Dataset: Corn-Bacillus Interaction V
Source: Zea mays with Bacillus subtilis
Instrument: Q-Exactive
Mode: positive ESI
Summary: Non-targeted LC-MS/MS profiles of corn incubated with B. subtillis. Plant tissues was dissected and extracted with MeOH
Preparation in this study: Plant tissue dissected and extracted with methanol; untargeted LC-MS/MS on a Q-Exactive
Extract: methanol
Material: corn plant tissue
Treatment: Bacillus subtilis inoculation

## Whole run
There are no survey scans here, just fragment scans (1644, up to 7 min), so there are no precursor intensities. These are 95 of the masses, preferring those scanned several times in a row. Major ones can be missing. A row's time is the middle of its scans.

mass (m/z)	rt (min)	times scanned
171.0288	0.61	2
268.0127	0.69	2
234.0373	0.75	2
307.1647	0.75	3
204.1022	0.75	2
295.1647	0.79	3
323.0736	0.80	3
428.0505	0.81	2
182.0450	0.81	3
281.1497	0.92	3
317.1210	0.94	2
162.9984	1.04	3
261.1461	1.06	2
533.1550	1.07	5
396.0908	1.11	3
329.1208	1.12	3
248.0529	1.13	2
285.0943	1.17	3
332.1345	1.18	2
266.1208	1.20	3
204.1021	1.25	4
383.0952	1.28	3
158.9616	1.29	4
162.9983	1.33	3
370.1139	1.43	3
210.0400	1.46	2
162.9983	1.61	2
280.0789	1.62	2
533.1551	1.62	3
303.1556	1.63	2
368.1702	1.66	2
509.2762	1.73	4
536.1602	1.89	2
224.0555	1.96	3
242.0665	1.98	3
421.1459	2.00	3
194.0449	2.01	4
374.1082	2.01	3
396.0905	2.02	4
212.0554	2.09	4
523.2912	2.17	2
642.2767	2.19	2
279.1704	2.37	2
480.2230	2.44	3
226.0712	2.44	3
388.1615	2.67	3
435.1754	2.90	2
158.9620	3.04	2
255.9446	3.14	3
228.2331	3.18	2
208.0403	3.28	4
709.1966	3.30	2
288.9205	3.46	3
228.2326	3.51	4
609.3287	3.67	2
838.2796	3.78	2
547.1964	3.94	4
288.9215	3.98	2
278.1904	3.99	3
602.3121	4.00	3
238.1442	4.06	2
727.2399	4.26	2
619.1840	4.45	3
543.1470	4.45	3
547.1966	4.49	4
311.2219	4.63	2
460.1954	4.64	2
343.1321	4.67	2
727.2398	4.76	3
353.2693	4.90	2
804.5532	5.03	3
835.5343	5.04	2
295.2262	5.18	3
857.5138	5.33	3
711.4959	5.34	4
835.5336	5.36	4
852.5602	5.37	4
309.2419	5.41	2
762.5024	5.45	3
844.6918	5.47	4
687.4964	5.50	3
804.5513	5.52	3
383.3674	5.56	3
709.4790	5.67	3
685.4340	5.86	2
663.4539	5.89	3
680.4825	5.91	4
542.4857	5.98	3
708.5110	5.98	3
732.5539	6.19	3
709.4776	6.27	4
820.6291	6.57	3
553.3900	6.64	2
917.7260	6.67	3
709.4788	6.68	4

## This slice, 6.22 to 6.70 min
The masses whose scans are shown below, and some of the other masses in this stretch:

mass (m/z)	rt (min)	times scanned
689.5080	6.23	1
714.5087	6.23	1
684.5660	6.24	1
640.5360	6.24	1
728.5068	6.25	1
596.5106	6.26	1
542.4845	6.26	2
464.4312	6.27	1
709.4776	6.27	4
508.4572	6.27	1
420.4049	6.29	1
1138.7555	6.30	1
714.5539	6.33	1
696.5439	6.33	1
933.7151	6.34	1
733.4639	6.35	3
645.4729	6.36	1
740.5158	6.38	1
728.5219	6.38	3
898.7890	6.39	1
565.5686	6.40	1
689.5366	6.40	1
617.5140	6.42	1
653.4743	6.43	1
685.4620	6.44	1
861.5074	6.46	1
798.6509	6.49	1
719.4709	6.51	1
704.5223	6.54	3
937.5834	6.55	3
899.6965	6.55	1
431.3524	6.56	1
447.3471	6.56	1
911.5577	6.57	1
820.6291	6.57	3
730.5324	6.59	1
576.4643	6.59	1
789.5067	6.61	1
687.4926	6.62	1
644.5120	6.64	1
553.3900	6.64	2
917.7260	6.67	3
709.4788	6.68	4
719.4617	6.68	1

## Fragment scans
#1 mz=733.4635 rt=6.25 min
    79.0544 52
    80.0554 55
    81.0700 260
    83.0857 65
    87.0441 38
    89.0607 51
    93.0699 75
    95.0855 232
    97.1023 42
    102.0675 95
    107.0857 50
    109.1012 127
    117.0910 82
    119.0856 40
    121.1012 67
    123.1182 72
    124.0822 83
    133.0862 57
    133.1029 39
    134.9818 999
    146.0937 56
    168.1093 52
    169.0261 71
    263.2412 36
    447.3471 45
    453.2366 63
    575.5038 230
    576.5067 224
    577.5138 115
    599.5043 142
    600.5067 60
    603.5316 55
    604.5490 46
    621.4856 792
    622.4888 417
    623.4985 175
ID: Small ions: 133.0862 C6H13O3+, 121.1012 C9H13+, 109.1012 C8H13+, 107.0857 C8H11+, 95.0855 C7H11+, 93.0699 C7H9+, 89.0607 C4H9O2+, 83.0857 C6H11+, 81.0700 C6H9+, 79.0544 C6H7+.

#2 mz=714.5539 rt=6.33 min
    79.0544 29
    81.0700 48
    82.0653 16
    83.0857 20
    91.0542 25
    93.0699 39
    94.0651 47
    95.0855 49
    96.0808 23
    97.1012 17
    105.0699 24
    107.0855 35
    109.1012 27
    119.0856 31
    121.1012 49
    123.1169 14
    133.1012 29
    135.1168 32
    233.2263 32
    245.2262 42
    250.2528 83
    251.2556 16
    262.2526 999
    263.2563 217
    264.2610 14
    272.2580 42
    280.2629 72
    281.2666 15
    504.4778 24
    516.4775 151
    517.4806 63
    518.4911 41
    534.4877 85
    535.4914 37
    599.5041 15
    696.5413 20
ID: A weak lead: HexCer 34:2;O3, C40H75NO9, [M+H]+. (p = 0.52).
Assigned peaks: 534.4877 = C34H64NO3+ loss of C6H12O6; 518.4911 = C34H64NO2+ loss of C6H12O7; 516.4775 = C34H62NO2+ loss of C6H14O7; 280.2629 = C18H34NO+; 272.2580 = C16H34NO2+; 262.2526 = C18H32N+; 250.2528 = C17H32N+; 245.2262 = C18H29+; 121.1012 = C9H13+; 95.0855 = C7H11+; 94.0651 = C6H8N+; 81.0700 = C6H9+

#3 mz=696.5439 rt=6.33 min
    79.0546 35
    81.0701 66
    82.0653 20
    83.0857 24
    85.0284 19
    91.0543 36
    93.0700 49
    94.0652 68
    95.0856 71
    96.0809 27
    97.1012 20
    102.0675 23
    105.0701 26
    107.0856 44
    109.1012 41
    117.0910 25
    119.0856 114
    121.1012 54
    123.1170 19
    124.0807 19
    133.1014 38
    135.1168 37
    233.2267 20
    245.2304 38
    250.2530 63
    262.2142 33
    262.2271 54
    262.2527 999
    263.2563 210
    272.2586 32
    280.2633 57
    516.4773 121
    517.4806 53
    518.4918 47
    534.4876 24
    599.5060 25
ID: A weak lead: HexCer 34:3;O2, C40H73NO8, [M+H]+. (p = 0.55).
Assigned peaks: 518.4918 = C34H64NO2+ loss of C6H10O6; 516.4773 = C34H62NO2+ loss of C6H12O6; 280.2633 = C18H34NO+; 262.2527 = C18H32N+; 250.2530 = C17H32N+; 121.1012 = C9H13+; 119.0856 = C9H11+; 109.1012 = C8H13+; 107.0856 = C8H11+; 95.0856 = C7H11+; 94.0652 = C6H8N+; 93.0700 = C7H9+; 81.0701 = C6H9+

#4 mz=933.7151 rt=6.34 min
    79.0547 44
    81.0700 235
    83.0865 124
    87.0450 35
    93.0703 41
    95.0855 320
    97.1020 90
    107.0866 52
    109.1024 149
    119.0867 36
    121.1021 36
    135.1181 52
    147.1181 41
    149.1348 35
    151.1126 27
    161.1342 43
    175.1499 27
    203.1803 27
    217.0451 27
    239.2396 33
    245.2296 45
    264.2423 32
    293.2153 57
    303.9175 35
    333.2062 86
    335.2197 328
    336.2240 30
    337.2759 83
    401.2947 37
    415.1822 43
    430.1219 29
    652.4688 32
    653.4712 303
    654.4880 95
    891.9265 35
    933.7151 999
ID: Tentative composition C57H98NaO8+.
Assigned peaks: 933.7151 = C57H98NaO8+ (precursor); 654.4880 = C41H66O6+•; 337.2759 = C21H37O3+; 335.2197 = C18H32NaO4+; 333.2062 = C20H29O4+; 203.1803 = C15H23+; 151.1126 = C10H15O+; 121.1021 = C9H13+; 97.1020 = C7H13+; 95.0855 = C7H11+; 93.0703 = C7H9+; 87.0450 = C4H7O2+; 83.0865 = C6H11+; 81.0700 = C6H9+; 79.0547 = C6H7+

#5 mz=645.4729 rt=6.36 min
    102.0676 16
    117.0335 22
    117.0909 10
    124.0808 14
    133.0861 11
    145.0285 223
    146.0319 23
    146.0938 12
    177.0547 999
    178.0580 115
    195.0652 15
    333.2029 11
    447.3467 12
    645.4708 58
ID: Tentative composition C39H65O7+. (p = 0.87).
Assigned peaks: 645.4708 = C39H65O7+ (precursor); 177.0547 = C10H9O3+; 145.0285 = C9H5O2+

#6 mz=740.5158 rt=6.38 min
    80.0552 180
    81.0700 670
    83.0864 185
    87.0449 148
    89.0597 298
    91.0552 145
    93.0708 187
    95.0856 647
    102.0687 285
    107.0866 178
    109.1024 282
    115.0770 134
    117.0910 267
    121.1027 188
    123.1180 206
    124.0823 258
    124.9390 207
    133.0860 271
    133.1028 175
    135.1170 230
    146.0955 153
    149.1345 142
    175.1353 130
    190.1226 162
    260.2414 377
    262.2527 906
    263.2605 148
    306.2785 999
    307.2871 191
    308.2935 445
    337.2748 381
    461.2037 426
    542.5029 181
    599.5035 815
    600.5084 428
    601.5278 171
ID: Small ions: 135.1170 C10H15+, 95.0856 C7H11+, 93.0708 C7H9+, 91.0552 C7H7+, 89.0597 C4H9O2+, 87.0449 C4H7O2+, 83.0864 C6H11+, 81.0700 C6H9+. Possible markers: 89.0597 (polyethylene glycol unit).

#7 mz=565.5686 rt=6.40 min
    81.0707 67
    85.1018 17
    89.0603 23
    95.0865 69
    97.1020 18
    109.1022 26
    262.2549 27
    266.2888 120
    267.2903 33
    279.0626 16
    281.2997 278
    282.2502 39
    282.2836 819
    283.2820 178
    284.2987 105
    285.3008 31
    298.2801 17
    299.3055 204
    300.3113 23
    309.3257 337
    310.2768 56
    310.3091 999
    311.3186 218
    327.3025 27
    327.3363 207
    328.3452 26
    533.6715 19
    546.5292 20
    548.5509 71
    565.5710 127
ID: Likely N-[2-(hexadecanoylamino)ethyl]octadecanamide, CCCCCCCCCCCCCCCCCC(=O)NCCNC(=O)CCCCCCCCCCCCCCC or a close isomer (C36H72N2O2, [M+H]+). (p = 0.72).
Assigned peaks: 565.5710 = C36H73N2O2+ (precursor); 327.3363 = C20H43N2O+; 310.3091 = C20H40NO+; 309.3257 = C20H41N2+; 299.3055 = C18H39N2O+; 95.0865 = C7H11+; 81.0707 = C6H9+

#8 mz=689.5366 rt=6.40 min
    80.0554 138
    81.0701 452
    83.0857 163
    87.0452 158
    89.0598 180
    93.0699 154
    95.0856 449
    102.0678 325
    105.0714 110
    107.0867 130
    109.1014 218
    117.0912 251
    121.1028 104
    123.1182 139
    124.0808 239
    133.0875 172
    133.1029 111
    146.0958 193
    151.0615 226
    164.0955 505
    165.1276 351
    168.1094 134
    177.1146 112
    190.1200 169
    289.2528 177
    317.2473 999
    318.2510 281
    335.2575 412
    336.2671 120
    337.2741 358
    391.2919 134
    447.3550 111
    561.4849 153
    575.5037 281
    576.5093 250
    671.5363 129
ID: Small ions: 146.0958 C10H12N+, 117.0912 C6H13O2+, 109.1014 C8H13+, 95.0856 C7H11+, 93.0699 C7H9+, 89.0598 C4H9O2+, 83.0857 C6H11+, 81.0701 C6H9+. Possible markers: 89.0598 (polyethylene glycol unit).

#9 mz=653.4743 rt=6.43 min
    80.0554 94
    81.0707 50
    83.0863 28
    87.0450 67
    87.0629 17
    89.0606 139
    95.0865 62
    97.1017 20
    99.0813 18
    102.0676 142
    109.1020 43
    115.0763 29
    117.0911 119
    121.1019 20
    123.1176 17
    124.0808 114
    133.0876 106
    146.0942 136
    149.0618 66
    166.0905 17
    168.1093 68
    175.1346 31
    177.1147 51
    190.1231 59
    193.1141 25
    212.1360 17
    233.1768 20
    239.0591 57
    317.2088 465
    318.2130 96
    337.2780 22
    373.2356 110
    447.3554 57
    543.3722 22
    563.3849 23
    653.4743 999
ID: Tentative composition C39H66NaO6+.
Assigned peaks: 653.4743 = C39H66NaO6+ (precursor); 317.2088 = C18H30NaO3+; 121.1019 = C9H13+; 117.0911 = C6H13O2+; 115.0763 = C6H11O2+; 109.1020 = C8H13+; 97.1017 = C7H13+; 95.0865 = C7H11+; 87.0450 = C4H7O2+; 83.0863 = C6H11+; 81.0707 = C6H9+

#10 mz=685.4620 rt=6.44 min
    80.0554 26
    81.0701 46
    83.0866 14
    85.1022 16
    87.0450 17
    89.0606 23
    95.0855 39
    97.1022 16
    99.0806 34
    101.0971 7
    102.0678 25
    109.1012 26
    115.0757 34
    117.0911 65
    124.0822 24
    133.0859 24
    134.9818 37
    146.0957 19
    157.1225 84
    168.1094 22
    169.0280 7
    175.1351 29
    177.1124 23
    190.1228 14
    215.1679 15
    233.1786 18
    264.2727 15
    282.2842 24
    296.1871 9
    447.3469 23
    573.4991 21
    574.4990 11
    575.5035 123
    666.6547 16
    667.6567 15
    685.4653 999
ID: Tentative composition C39H66NaO8+. Another ion of the same compound would help confirm this. (p = 0.54).
Assigned peaks: 685.4653 = C39H66NaO8+ (precursor); 157.1225 = C9H17O2+; 117.0911 = C6H13O2+; 115.0757 = C6H11O2+; 109.1012 = C8H13+; 101.0971 = C6H13O+; 99.0806 = C6H11O+; 95.0855 = C7H11+; 87.0450 = C4H7O2+; 85.1022 = C6H13+; 83.0866 = C6H11+; 81.0701 = C6H9+

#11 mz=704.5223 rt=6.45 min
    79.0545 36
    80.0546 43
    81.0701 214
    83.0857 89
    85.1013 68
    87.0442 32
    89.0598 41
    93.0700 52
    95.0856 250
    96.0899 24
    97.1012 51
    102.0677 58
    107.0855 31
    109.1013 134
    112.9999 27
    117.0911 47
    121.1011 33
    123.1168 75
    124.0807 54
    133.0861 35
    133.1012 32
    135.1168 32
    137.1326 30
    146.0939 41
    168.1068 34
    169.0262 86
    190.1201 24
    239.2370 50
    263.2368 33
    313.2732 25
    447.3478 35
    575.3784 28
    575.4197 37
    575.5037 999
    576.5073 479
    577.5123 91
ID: Likely formula C38H71O8P ([M+NH4]+, ion C38H75NO8P+). (p = 0.95).
Assigned peaks: 575.5037 = C37H67O4+; 239.2370 = C16H31O+; 169.0262 = C4H10O5P+; 123.1168 = C9H15+; 117.0911 = C6H13O2+; 109.1013 = C8H13+; 97.1012 = C7H13+; 95.0856 = C7H11+; 93.0700 = C7H9+; 85.1013 = C6H13+; 83.0857 = C6H11+; 81.0701 = C6H9+

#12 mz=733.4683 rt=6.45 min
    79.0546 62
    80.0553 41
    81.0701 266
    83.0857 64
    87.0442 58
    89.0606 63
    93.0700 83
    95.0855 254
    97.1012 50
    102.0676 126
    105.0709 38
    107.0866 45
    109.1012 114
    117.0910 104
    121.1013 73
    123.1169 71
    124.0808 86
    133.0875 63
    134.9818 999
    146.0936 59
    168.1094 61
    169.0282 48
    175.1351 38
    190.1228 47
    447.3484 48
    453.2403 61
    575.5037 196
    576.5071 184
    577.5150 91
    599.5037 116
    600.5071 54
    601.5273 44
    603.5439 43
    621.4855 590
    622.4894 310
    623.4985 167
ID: Small ions: 123.1169 C9H15+, 121.1013 C9H13+, 109.1012 C8H13+, 95.0855 C7H11+, 93.0700 C7H9+, 89.0606 C4H9O2+, 87.0442 C4H7O2+, 83.0857 C6H11+, 81.0701 C6H9+, 79.0546 C6H7+.

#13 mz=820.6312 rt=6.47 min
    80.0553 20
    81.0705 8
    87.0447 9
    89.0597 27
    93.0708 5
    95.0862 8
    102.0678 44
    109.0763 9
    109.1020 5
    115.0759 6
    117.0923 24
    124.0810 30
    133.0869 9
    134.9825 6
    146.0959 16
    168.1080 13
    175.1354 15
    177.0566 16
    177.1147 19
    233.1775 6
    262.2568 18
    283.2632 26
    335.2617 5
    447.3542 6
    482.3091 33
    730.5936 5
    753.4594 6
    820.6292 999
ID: Likely the lipid HexCer 40:2;O3 (C46H87NO9, [M+Na]+). Another ion of the same compound would help confirm this. (p = 0.82).
Assigned peaks: 820.6292 = C46H87NNaO9+ (precursor); 730.5936 = C43H81NNaO6+ loss of C3H6O3; 335.2617 = C24H33N+•; 283.2632 = C18H35O2+; 233.1775 = C15H23NO+•; 177.0566 = C13H7N+•; 175.1354 = C12H17N+•; 146.0959 = C10H12N+; 115.0759 = C6H11O2+; 109.1020 = C8H13+; 95.0862 = C7H11+; 93.0708 = C7H9+; 87.0447 = C4H7O2+; 81.0705 = C6H9+

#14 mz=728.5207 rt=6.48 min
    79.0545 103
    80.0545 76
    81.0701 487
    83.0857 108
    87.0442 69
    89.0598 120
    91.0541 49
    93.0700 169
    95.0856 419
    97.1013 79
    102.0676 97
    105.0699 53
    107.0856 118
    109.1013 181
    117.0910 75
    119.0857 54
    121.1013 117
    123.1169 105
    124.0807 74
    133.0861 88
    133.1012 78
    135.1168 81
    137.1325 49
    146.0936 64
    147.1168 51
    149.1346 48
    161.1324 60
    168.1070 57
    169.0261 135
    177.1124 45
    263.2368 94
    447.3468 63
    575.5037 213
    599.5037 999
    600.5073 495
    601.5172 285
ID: Likely CCCCCC=CCC=CCCCCCCCC(=O)OCC(COP(=O)(O)OC)OC(=O)CCCCCCCC=CCC=CCCCCC or a close isomer (C40H71O8P, [M+NH4]+). (p = 0.71).
Assigned peaks: 601.5172 = C39H69O4+ loss of CH6NO4P; 599.5037 = C39H67O4+; 575.5037 = C37H67O4+ loss of C3H8NO4P; 447.3468 = C28H47O4+; 263.2368 = C18H31O+; 169.0261 = C4H10O5P+; 161.1324 = C12H17+; 147.1168 = C11H15+; 137.1325 = C10H17+; 135.1168 = C10H15+; 133.1012 = C10H13+; 123.1169 = C9H15+; 121.1013 = C9H13+; 119.0857 = C9H11+; 117.0910 = C6H13O2+; 109.1013 = C8H13+; 107.0856 = C8H11+; 105.0699 = C8H9+; 97.1013 = C7H13+; 95.0856 = C7H11+; 93.0700 = C7H9+; 91.0541 = C7H7+; 87.0442 = C4H7O2+; 83.0857 = C6H11+; 81.0701 = C6H9+; 79.0545 = C6H7+

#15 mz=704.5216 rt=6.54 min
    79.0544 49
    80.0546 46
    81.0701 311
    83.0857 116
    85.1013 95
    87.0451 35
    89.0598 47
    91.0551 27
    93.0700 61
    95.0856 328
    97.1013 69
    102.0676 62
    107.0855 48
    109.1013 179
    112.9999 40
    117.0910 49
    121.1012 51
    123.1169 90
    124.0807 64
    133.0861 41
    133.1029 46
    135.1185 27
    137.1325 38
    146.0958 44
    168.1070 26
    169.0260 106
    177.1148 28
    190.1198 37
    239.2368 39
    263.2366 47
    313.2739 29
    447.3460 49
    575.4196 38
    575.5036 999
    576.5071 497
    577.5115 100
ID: Likely formula C38H71O8P ([M+NH4]+, ion C38H75NO8P+). (p = 0.96).
Assigned peaks: 575.5036 = C37H67O4+; 263.2366 = C18H31O+; 169.0260 = C4H10O5P+; 123.1169 = C9H15+; 121.1012 = C9H13+; 117.0910 = C6H13O2+; 112.9999 = CH6O4P+; 109.1013 = C8H13+; 107.0855 = C8H11+; 97.1013 = C7H13+; 95.0856 = C7H11+; 93.0700 = C7H9+; 85.1013 = C6H13+; 83.0857 = C6H11+; 81.0701 = C6H9+; 79.0544 = C6H7+

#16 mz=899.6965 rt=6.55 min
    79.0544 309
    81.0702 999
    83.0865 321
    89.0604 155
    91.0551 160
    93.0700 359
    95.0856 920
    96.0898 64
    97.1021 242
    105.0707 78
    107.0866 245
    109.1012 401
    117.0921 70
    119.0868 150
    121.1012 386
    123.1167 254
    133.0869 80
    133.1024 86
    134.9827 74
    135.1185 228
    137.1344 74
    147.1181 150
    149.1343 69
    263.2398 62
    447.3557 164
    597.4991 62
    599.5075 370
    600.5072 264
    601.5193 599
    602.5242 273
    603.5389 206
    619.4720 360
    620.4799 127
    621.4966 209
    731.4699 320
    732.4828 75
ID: Small ions: 133.0869 C6H13O3+, 123.1167 C9H15+, 121.1012 C9H13+, 109.1012 C8H13+, 105.0707 C8H9+, 97.1021 C7H13+, 95.0856 C7H11+, 93.0700 C7H9+, 91.0551 C7H7+, 89.0604 C4H9O2+, 83.0865 C6H11+, 81.0702 C6H9+, 79.0544 C6H7+. Possible markers: 91.0551 (benzyl or tropylium), 89.0604 (polyethylene glycol unit).

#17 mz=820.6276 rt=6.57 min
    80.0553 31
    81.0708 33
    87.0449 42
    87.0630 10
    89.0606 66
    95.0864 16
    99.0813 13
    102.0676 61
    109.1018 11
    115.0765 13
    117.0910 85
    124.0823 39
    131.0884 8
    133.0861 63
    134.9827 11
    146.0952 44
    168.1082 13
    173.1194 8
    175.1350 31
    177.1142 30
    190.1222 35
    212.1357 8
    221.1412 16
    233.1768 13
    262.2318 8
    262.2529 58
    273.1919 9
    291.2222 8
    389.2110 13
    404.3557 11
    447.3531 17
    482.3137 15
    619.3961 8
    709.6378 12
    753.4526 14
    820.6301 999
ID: Small ions: 133.0861 C6H13O3+, 109.1018 C8H13+, 99.0813 C6H11O+, 95.0864 C7H11+, 89.0606 C4H9O2+, 87.0449 C4H7O2+, 81.0708 C6H9+. Possible markers: 133.0861 (polyethylene glycol unit), 89.0606 (polyethylene glycol unit).

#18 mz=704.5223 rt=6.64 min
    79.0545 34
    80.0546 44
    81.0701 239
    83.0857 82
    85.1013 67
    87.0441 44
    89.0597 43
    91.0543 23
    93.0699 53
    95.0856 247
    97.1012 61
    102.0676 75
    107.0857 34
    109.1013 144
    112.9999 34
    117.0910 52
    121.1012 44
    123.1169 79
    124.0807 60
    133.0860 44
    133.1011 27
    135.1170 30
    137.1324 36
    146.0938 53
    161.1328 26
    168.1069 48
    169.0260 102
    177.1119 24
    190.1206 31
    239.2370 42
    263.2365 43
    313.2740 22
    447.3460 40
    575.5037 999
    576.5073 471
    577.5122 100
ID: Likely formula C38H71O8P ([M+NH4]+, ion C38H75NO8P+). (p = 0.95). Likely class: Glycerophospholipids.
Assigned peaks: 575.5037 = C37H67O4+; 263.2365 = C18H31O+; 239.2370 = C16H31O+; 169.0260 = C4H10O5P+; 123.1169 = C9H15+; 121.1012 = C9H13+; 117.0910 = C6H13O2+; 109.1013 = C8H13+; 97.1012 = C7H13+; 95.0856 = C7H11+; 93.0699 = C7H9+; 87.0441 = C4H7O2+; 85.1013 = C6H13+; 83.0857 = C6H11+; 81.0701 = C6H9+

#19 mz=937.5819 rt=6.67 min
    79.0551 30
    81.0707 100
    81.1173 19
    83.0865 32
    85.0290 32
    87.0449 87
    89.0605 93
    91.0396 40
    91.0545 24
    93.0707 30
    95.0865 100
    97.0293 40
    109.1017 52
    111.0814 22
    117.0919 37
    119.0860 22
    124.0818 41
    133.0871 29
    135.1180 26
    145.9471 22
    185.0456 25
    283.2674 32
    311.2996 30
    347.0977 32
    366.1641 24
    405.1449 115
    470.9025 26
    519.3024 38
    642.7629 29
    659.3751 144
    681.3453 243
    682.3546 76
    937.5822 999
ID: Tentative composition C49H87NaO13P+. A better scan would help confirm this. (p = 0.79).
Assigned peaks: 937.5822 = C49H87NaO13P+ (precursor); 185.0456 = C8H9O5+; 119.0860 = C9H11+; 117.0919 = C6H13O2+; 111.0814 = C7H11O+; 109.1017 = C8H13+; 97.0293 = C5H5O2+; 95.0865 = C7H11+; 93.0707 = C7H9+; 91.0545 = C7H7+; 91.0396 = C3H7O3+; 87.0449 = C4H7O2+; 85.0290 = C4H5O2+; 83.0865 = C6H11+; 81.0707 = C6H9+; 79.0551 = C6H7+

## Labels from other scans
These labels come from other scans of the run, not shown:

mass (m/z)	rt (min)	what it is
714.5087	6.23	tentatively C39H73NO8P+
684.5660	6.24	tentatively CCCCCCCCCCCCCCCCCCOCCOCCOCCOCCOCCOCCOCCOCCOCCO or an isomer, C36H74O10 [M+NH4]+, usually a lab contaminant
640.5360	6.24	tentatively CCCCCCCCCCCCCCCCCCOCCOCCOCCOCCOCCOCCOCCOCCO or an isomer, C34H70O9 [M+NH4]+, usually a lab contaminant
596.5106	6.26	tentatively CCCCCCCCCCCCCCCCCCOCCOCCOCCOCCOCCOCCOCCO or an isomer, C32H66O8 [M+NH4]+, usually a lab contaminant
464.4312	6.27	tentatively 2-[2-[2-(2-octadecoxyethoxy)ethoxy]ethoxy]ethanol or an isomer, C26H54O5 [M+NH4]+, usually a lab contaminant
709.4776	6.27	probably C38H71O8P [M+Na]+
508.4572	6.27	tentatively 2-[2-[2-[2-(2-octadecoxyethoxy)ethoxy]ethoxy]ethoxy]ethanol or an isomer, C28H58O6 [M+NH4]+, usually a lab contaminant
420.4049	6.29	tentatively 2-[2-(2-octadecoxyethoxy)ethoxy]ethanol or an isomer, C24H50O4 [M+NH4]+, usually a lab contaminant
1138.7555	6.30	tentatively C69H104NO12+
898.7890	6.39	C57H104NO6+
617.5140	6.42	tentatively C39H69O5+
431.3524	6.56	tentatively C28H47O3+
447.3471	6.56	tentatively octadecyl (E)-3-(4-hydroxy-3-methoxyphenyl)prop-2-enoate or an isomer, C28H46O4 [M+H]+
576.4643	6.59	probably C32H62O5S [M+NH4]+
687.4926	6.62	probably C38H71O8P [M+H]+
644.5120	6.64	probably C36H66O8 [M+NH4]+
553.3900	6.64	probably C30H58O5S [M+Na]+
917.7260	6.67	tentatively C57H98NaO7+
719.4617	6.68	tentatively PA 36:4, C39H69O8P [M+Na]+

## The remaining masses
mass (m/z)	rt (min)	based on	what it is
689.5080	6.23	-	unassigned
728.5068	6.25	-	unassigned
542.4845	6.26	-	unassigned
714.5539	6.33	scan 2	tentatively HexCer 34:2;O3, C40H75NO9 [M+H]+
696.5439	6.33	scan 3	tentatively HexCer 34:3;O2, C40H73NO8 [M+H]+
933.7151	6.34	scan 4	tentatively C57H98NaO8+
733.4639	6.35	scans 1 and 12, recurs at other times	unassigned (perhaps background, or a peak's tail)
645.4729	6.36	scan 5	tentatively C39H65O7+
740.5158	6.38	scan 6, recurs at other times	unassigned (perhaps background, or a peak's tail)
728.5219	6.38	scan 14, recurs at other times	likely CCCCCC=CCC=CCCCCCCCC(=O)OCC(COP(=O)(O)OC)OC(=O)CCCCCCCC=CCC=CCCCCC or an isomer, C40H71O8P [M+NH4]+ (perhaps background, or a peak's tail)
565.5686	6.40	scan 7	likely N-[2-(hexadecanoylamino)ethyl]octadecanamide or an isomer, C36H72N2O2 [M+H]+, usually a lab contaminant
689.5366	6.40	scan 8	unassigned
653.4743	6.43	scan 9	tentatively C39H66NaO6+
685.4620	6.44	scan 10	tentatively C39H66NaO8+
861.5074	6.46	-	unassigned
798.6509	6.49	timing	probably [M+H]+ of the molecule that gives 820.6291 (likely HexCer 40:2;O3)
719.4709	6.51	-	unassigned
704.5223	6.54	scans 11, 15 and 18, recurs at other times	probably C38H71O8P [M+NH4]+ (perhaps background, or a peak's tail)
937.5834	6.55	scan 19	tentatively C49H87NaO13P+
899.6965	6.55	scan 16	unassigned
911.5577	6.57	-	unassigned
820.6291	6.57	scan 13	likely HexCer 40:2;O3, C46H87NO9 [M+Na]+
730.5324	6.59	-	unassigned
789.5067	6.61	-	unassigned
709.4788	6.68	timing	probably [M+Na]+ of the molecule that gives 687.4926 (C38H71O8P)

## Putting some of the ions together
- At 6.57 min, 2 masses probably come from one molecule, likely HexCer 40:2;O3 (C46H87NO9): 820.6291 [M+Na]+ and 798.6509 [M+H]+.
- At 6.62 min, 2 masses probably come from one molecule, C38H71O8P: 687.4926 [M+H]+ and 709.4788 [M+Na]+.